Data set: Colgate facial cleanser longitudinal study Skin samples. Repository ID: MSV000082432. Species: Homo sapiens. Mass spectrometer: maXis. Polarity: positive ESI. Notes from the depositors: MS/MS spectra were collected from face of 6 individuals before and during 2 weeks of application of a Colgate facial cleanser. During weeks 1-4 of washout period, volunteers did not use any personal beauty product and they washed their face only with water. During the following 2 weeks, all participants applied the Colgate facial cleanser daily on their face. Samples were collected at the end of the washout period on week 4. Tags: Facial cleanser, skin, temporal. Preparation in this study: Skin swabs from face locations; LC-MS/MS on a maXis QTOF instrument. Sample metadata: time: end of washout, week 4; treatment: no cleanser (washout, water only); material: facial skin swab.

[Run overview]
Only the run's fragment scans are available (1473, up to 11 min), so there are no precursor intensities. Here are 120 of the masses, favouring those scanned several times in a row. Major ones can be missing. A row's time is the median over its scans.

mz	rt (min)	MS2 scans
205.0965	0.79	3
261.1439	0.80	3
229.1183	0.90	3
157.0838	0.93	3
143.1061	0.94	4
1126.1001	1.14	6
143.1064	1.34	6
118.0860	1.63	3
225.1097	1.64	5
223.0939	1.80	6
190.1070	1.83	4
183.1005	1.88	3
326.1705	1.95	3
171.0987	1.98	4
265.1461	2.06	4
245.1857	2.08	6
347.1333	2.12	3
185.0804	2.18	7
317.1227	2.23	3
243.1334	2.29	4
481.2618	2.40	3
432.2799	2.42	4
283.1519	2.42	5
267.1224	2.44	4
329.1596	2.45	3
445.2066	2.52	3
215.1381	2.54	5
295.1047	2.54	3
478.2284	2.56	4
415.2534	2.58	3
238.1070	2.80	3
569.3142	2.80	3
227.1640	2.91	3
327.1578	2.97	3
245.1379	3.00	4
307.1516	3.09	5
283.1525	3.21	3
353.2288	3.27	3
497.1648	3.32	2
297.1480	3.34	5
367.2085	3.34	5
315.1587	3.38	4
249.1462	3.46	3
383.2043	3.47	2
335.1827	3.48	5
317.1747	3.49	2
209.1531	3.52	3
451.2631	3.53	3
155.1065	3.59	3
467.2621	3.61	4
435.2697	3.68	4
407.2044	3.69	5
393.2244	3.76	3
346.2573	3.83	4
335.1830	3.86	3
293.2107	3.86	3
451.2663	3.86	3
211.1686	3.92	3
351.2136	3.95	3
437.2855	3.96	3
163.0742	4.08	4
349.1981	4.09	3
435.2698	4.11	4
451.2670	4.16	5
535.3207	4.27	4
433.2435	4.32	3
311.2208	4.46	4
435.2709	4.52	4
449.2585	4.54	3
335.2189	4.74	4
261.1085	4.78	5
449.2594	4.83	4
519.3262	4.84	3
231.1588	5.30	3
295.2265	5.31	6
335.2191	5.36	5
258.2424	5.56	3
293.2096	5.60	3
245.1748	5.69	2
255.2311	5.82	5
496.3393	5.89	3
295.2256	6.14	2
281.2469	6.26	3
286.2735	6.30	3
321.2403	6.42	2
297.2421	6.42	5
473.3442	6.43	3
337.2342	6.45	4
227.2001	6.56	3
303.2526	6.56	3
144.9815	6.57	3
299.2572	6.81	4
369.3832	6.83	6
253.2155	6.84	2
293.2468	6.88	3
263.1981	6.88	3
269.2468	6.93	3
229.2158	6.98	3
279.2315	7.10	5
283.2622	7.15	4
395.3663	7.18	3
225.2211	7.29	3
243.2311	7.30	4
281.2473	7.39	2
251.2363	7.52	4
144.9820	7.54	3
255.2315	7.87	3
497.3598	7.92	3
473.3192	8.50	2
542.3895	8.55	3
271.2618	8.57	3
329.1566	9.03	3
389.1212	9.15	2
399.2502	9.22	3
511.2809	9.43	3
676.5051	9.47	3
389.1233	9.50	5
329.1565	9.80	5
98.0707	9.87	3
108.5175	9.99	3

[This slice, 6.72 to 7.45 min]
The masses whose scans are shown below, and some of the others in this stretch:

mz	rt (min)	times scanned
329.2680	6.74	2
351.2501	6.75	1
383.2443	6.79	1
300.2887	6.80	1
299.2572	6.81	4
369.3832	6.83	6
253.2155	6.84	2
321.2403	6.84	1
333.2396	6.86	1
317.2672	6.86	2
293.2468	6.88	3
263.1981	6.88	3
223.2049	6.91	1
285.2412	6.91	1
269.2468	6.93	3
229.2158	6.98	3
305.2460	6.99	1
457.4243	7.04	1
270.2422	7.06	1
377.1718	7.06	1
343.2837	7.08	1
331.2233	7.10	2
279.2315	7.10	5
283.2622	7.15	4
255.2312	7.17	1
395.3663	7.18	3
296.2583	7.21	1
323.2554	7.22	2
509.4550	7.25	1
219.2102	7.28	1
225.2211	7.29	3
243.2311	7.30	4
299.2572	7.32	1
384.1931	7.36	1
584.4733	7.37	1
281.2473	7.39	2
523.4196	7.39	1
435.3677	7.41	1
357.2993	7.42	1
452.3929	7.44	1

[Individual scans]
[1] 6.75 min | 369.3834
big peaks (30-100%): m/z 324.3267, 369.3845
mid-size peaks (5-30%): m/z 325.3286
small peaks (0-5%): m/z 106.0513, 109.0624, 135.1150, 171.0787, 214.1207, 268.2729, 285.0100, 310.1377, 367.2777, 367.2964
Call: Likely Stearamidopropyl dimethylamine, CCCCCCCCCCCCCCCCCC(=O)NCCCN(C)C or a close isomer (C23H48N2O, [M+H]+). A better scan would help confirm this.
Assigned peaks: 324.3267 = C21H42NO+ (C2H7N lost); 369.3845 = C23H49N2O+ precursor

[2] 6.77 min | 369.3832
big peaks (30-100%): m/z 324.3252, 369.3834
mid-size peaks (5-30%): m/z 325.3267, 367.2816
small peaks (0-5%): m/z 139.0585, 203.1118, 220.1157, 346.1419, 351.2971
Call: Likely Stearamidopropyl dimethylamine, CCCCCCCCCCCCCCCCCC(=O)NCCCN(C)C or a close isomer (C23H48N2O, [M+H]+).
Assigned peaks: 324.3252 = C21H42NO+ (C2H7N lost); 369.3834 = C23H49N2O+ precursor

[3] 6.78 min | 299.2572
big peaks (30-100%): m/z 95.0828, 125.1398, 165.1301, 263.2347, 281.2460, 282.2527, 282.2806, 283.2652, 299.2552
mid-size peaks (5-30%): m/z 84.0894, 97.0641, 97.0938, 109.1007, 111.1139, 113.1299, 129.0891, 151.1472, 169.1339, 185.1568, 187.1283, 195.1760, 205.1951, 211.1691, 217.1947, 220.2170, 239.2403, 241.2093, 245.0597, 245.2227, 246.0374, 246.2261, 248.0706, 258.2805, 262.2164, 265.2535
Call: The ion is C18H35O3+.

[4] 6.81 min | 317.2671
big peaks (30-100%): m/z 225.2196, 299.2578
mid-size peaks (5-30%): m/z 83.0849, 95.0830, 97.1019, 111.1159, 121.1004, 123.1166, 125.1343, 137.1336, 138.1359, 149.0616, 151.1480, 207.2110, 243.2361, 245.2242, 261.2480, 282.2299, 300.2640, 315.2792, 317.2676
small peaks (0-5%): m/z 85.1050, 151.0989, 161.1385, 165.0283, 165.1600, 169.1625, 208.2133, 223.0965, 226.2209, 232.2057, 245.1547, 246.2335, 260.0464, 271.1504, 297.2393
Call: Probably MG 15:0, C18H36O4, as [M+H]+.
Assigned peaks: 83.0849 = C6H11+; 97.1019 = C7H13+; 111.1159 = C8H15+; 121.1004 = C9H13+; 123.1166 = C9H15+; 151.1480 = C11H19+; 207.2110 = C15H27+; 225.2196 = C15H29O+ (C3H8O3 lost); 245.2242 = C18H29+; 299.2578 = C18H35O3+ (H2O lost); 317.2676 = C18H37O4+ precursor

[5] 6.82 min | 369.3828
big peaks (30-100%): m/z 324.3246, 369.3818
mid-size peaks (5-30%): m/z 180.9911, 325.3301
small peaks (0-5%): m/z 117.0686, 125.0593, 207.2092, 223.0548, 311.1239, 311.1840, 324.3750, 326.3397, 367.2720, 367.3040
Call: Likely Stearamidopropyl dimethylamine, CCCCCCCCCCCCCCCCCC(=O)NCCCN(C)C or a close isomer (C23H48N2O, [M+H]+). A better scan would help confirm this.
Assigned peaks: 324.3246 = C21H42NO+ (C2H7N lost); 369.3818 = C23H49N2O+ precursor

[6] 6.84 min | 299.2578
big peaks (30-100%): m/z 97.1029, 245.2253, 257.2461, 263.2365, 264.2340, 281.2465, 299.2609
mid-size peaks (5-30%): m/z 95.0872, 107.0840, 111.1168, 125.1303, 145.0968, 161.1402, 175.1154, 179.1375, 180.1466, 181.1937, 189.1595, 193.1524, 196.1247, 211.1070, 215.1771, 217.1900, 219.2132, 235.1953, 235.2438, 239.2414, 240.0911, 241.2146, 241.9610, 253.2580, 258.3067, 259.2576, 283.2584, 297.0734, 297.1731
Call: Mass differences fit H2O to 281.2465, 2 H2O to 263.2365, C2H2O to 257.2461, 3 H2O to 245.2253. Small ions: 161.1402 C6H17N4O+, 111.1168 C8H15+.

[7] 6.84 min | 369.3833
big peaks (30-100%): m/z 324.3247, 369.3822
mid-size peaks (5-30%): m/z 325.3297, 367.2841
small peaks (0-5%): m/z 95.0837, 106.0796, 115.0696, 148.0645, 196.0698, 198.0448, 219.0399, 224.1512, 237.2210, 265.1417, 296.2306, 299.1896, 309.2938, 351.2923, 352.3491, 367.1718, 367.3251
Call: Likely Stearamidopropyl dimethylamine, CCCCCCCCCCCCCCCCCC(=O)NCCCN(C)C or a close isomer (C23H48N2O, [M+H]+). A better scan would help confirm this.
Assigned peaks: 324.3247 = C21H42NO+ (C2H7N lost); 369.3822 = C23H49N2O+ precursor

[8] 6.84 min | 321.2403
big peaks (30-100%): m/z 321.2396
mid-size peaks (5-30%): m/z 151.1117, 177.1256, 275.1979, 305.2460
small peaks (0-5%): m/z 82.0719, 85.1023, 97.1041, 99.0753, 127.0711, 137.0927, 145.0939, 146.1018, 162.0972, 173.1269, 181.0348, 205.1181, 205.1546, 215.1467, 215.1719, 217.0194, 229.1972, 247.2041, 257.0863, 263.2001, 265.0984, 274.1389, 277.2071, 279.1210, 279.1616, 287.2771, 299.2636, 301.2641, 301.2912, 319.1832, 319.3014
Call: The ion is C18H34NaO3+. Another ion of the same compound would help confirm this.

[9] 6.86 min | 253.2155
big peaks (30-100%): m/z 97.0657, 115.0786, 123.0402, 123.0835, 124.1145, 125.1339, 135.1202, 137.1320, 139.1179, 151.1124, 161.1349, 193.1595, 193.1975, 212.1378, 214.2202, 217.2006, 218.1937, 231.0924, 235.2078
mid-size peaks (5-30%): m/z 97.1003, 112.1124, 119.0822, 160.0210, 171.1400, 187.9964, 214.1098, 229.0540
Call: The ion is C16H29O2+. Much of the strong signal is not assigned to this ion.

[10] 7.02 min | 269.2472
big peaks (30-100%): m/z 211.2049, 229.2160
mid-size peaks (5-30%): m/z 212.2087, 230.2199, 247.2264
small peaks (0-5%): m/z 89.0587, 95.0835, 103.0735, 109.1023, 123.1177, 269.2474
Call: The ion is C17H33O2+. Class: Fatty Acyls.
Assigned peaks: 211.2049 = C14H27O+ (C3H6O lost); 229.2160 = C14H29O2+ (C3H4 lost); 269.2474 = C17H33O2+ precursor

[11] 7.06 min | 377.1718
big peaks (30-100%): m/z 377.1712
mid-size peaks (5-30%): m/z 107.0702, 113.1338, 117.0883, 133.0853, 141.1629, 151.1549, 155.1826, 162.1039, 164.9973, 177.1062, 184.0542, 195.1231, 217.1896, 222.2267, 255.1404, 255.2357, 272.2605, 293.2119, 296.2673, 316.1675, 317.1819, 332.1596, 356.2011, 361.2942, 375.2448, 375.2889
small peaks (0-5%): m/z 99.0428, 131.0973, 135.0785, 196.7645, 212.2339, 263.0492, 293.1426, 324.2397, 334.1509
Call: Small ions: 141.1629 C10H21+, 107.0702 C4H11O3+.

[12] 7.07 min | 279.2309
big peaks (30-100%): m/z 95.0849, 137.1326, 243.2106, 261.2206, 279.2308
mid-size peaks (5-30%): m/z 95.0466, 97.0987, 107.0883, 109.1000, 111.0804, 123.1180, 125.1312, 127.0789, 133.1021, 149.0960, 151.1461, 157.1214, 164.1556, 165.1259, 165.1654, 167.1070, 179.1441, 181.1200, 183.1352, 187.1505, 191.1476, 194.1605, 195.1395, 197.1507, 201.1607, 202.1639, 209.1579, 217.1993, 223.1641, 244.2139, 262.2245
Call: The ion is C18H31O2+.
Assigned peaks: 95.0849 = C7H11+ (C11H20O2 lost); 109.1000 = C8H13+ (C10H18O2 lost); 111.0804 = C7H11O+ (C11H20O lost); 125.1312 = C9H17+ (C9H14O2 lost); 133.1021 = C10H13+ (C8H18O2 lost); 137.1326 = C10H17+ (C8H14O2 lost); 149.0960 = C10H13O+ (C8H18O lost); 157.1214 = C9H17O2+ (C9H14 lost); 165.1259 = C11H17O+ (C7H14O lost); 167.1070 = C10H15O2+ (C8H16 lost); 179.1441 = C12H19O+ (C6H12O lost); 243.2106 = C18H27+ (2 H2O lost); 261.2206 = C18H29O+ (H2O lost); 279.2308 = C18H31O2+ precursor

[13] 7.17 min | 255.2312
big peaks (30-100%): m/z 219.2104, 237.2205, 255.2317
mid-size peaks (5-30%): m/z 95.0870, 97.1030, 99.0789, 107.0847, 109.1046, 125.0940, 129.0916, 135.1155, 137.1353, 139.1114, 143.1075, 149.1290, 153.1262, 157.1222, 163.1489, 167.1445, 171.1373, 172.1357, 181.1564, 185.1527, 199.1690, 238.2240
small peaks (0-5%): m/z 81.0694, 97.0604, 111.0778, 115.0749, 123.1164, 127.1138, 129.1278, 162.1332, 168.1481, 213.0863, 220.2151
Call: The ion is C16H31O2+.
Assigned peaks: 81.0694 = C6H9+ (C10H22O2 lost); 99.0789 = C6H11O+ (C10H20O lost); 107.0847 = C8H11+; 115.0749 = C6H11O2+ (C10H20 lost); 129.0916 = C7H13O2+ (C9H18 lost); 135.1155 = C10H15+; 139.1114 = C9H15O+ (C7H16O lost); 143.1075 = C8H15O2+ (C8H16 lost); 153.1262 = C10H17O+ (C6H14O lost); 157.1222 = C9H17O2+ (C7H14 lost); 171.1373 = C10H19O2+ (C6H12 lost); 185.1527 = C11H21O2+ (C5H10 lost); 199.1690 = C12H23O2+ (C4H8 lost); 219.2104 = C16H27+ (2 H2O lost); 237.2205 = C16H29O+ (H2O lost); 255.2317 = C16H31O2+ precursor

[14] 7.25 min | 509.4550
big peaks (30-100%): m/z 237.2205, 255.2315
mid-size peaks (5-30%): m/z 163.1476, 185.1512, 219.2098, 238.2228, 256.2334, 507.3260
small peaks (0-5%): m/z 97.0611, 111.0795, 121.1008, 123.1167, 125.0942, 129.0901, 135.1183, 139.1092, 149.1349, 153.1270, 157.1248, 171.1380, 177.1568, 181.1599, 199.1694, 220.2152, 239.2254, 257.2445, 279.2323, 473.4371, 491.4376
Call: The ion is C32H61O4+.
Assigned peaks: 111.0795 = C7H11O+; 163.1476 = C12H19+; 171.1380 = C10H19O2+; 219.2098 = C16H27+; 237.2205 = C16H29O+; 255.2315 = C16H31O2+

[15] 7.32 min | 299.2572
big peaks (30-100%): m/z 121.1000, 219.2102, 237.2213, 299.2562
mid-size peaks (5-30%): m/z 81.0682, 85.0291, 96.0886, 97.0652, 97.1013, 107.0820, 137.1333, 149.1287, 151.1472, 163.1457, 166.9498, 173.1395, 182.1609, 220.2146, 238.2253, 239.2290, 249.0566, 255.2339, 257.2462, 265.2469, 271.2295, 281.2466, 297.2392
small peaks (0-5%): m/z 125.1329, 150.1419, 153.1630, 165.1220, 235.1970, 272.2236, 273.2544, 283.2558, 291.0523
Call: The ion is C18H35O3+.
Assigned peaks: 85.0291 = C4H5O2+; 97.0652 = C6H9O+; 97.1013 = C7H13+; 121.1000 = C9H13+; 137.1333 = C10H17+ (C8H18O3 lost); 151.1472 = C11H19+ (C7H16O3 lost); 153.1630 = C11H21+ (C7H14O3 lost); 219.2102 = C16H27+; 237.2213 = C16H29O+ (C2H6O2 lost); 257.2462 = C16H33O2+ (C2H2O lost); 281.2466 = C18H33O2+ (H2O lost); 299.2562 = C18H35O3+ precursor

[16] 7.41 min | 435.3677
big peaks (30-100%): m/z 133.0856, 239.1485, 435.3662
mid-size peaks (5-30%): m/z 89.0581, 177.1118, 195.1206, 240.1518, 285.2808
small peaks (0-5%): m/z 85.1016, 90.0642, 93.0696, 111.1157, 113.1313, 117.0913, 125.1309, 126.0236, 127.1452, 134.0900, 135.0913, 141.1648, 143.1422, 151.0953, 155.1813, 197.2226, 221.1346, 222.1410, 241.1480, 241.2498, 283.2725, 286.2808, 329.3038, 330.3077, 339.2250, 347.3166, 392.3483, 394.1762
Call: Ion C24H51O6+, likely [M+H]+ of C24H50O6; structure open.
Possible structures for C24H50O6 [M+H]+ (probability): CCCCCCCCCCCCCCOCCOCCOCCOCCOCCO (0.47); other (0.53)
Assigned peaks: 111.1157 = C8H15+; 113.1313 = C8H17+; 117.0913 = C6H13O2+; 239.1485 = C10H23O6+ (C14H28 lost); 329.3038 = C20H41O3+ (C4H10O3 lost); 435.3662 = C24H51O6+ precursor

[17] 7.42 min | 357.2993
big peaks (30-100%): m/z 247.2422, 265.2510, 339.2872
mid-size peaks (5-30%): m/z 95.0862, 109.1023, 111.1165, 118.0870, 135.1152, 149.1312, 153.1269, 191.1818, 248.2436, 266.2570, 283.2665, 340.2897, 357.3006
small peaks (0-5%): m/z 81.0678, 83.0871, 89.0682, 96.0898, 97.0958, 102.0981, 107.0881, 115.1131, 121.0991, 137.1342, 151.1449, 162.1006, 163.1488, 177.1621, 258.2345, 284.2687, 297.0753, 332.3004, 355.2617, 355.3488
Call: Ion C21H41O4+, likely [M+H]+ of C21H40O4; structure open. Class: Glycerolipids.
Assigned peaks: 95.0862 = C7H11+; 109.1023 = C8H13+; 111.1165 = C8H15+; 135.1152 = C10H15+; 149.1312 = C11H17+; 153.1269 = C10H17O+; 163.1488 = C12H19+; 247.2422 = C18H31+; 265.2510 = C18H33O+ (C3H8O3 lost); 339.2872 = C21H39O3+ (H2O lost); 357.3006 = C21H41O4+ precursor

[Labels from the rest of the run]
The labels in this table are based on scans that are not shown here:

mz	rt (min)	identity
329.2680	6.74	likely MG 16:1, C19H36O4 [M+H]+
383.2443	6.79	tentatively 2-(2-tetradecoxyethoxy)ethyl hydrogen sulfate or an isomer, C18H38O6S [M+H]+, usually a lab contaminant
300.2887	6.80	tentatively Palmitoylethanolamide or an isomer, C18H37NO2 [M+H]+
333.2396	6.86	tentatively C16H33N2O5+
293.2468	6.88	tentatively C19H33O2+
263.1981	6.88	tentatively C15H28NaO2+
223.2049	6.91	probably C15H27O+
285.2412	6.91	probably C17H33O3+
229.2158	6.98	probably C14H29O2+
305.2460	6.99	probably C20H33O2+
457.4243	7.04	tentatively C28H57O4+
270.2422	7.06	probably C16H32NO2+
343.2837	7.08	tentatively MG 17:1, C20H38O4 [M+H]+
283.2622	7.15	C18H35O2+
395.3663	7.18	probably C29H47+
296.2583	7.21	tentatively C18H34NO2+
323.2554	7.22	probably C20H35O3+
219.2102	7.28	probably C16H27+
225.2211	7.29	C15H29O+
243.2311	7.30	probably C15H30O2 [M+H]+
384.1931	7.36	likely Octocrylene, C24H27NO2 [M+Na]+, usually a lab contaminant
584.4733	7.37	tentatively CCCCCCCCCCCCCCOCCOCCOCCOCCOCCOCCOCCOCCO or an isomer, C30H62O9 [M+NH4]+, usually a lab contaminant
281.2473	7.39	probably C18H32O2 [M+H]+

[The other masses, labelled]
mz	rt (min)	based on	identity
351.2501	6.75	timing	probably [M+Na]+ of the molecule that gives 329.2680 (likely MG 16:1)
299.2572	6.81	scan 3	probably C18H35O3+
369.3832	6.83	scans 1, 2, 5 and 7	likely Stearamidopropyl dimethylamine or an isomer, C23H48N2O [M+H]+, usually a lab contaminant
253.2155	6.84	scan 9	probably C16H29O2+ (the spectrum may be mixed)
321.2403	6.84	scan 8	probably C18H34NaO3+
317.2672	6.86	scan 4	likely MG 15:0, C18H36O4 [M+H]+
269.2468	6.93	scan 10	C17H33O2+
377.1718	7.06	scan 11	unknown
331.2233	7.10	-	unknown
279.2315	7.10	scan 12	C18H31O2+
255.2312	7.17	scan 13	C16H31O2+
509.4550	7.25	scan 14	C32H61O4+
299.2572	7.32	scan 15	C18H35O3+
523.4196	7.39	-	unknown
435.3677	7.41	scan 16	probably C24H50O6 [M+H]+
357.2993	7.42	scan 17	probably C21H40O4 [M+H]+
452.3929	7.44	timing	probably [M+NH4]+ of the molecule that gives 435.3677 (C24H50O6)

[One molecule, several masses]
- At 6.74 min, 2 masses probably come from one molecule, likely MG 16:1 (C19H36O4): 329.2680 [M+H]+ and 351.2501 [M+Na]+.
- At 7.41 min, 2 masses probably come from one molecule, C24H50O6: 435.3677 [M+H]+ and 452.3929 [M+NH4]+.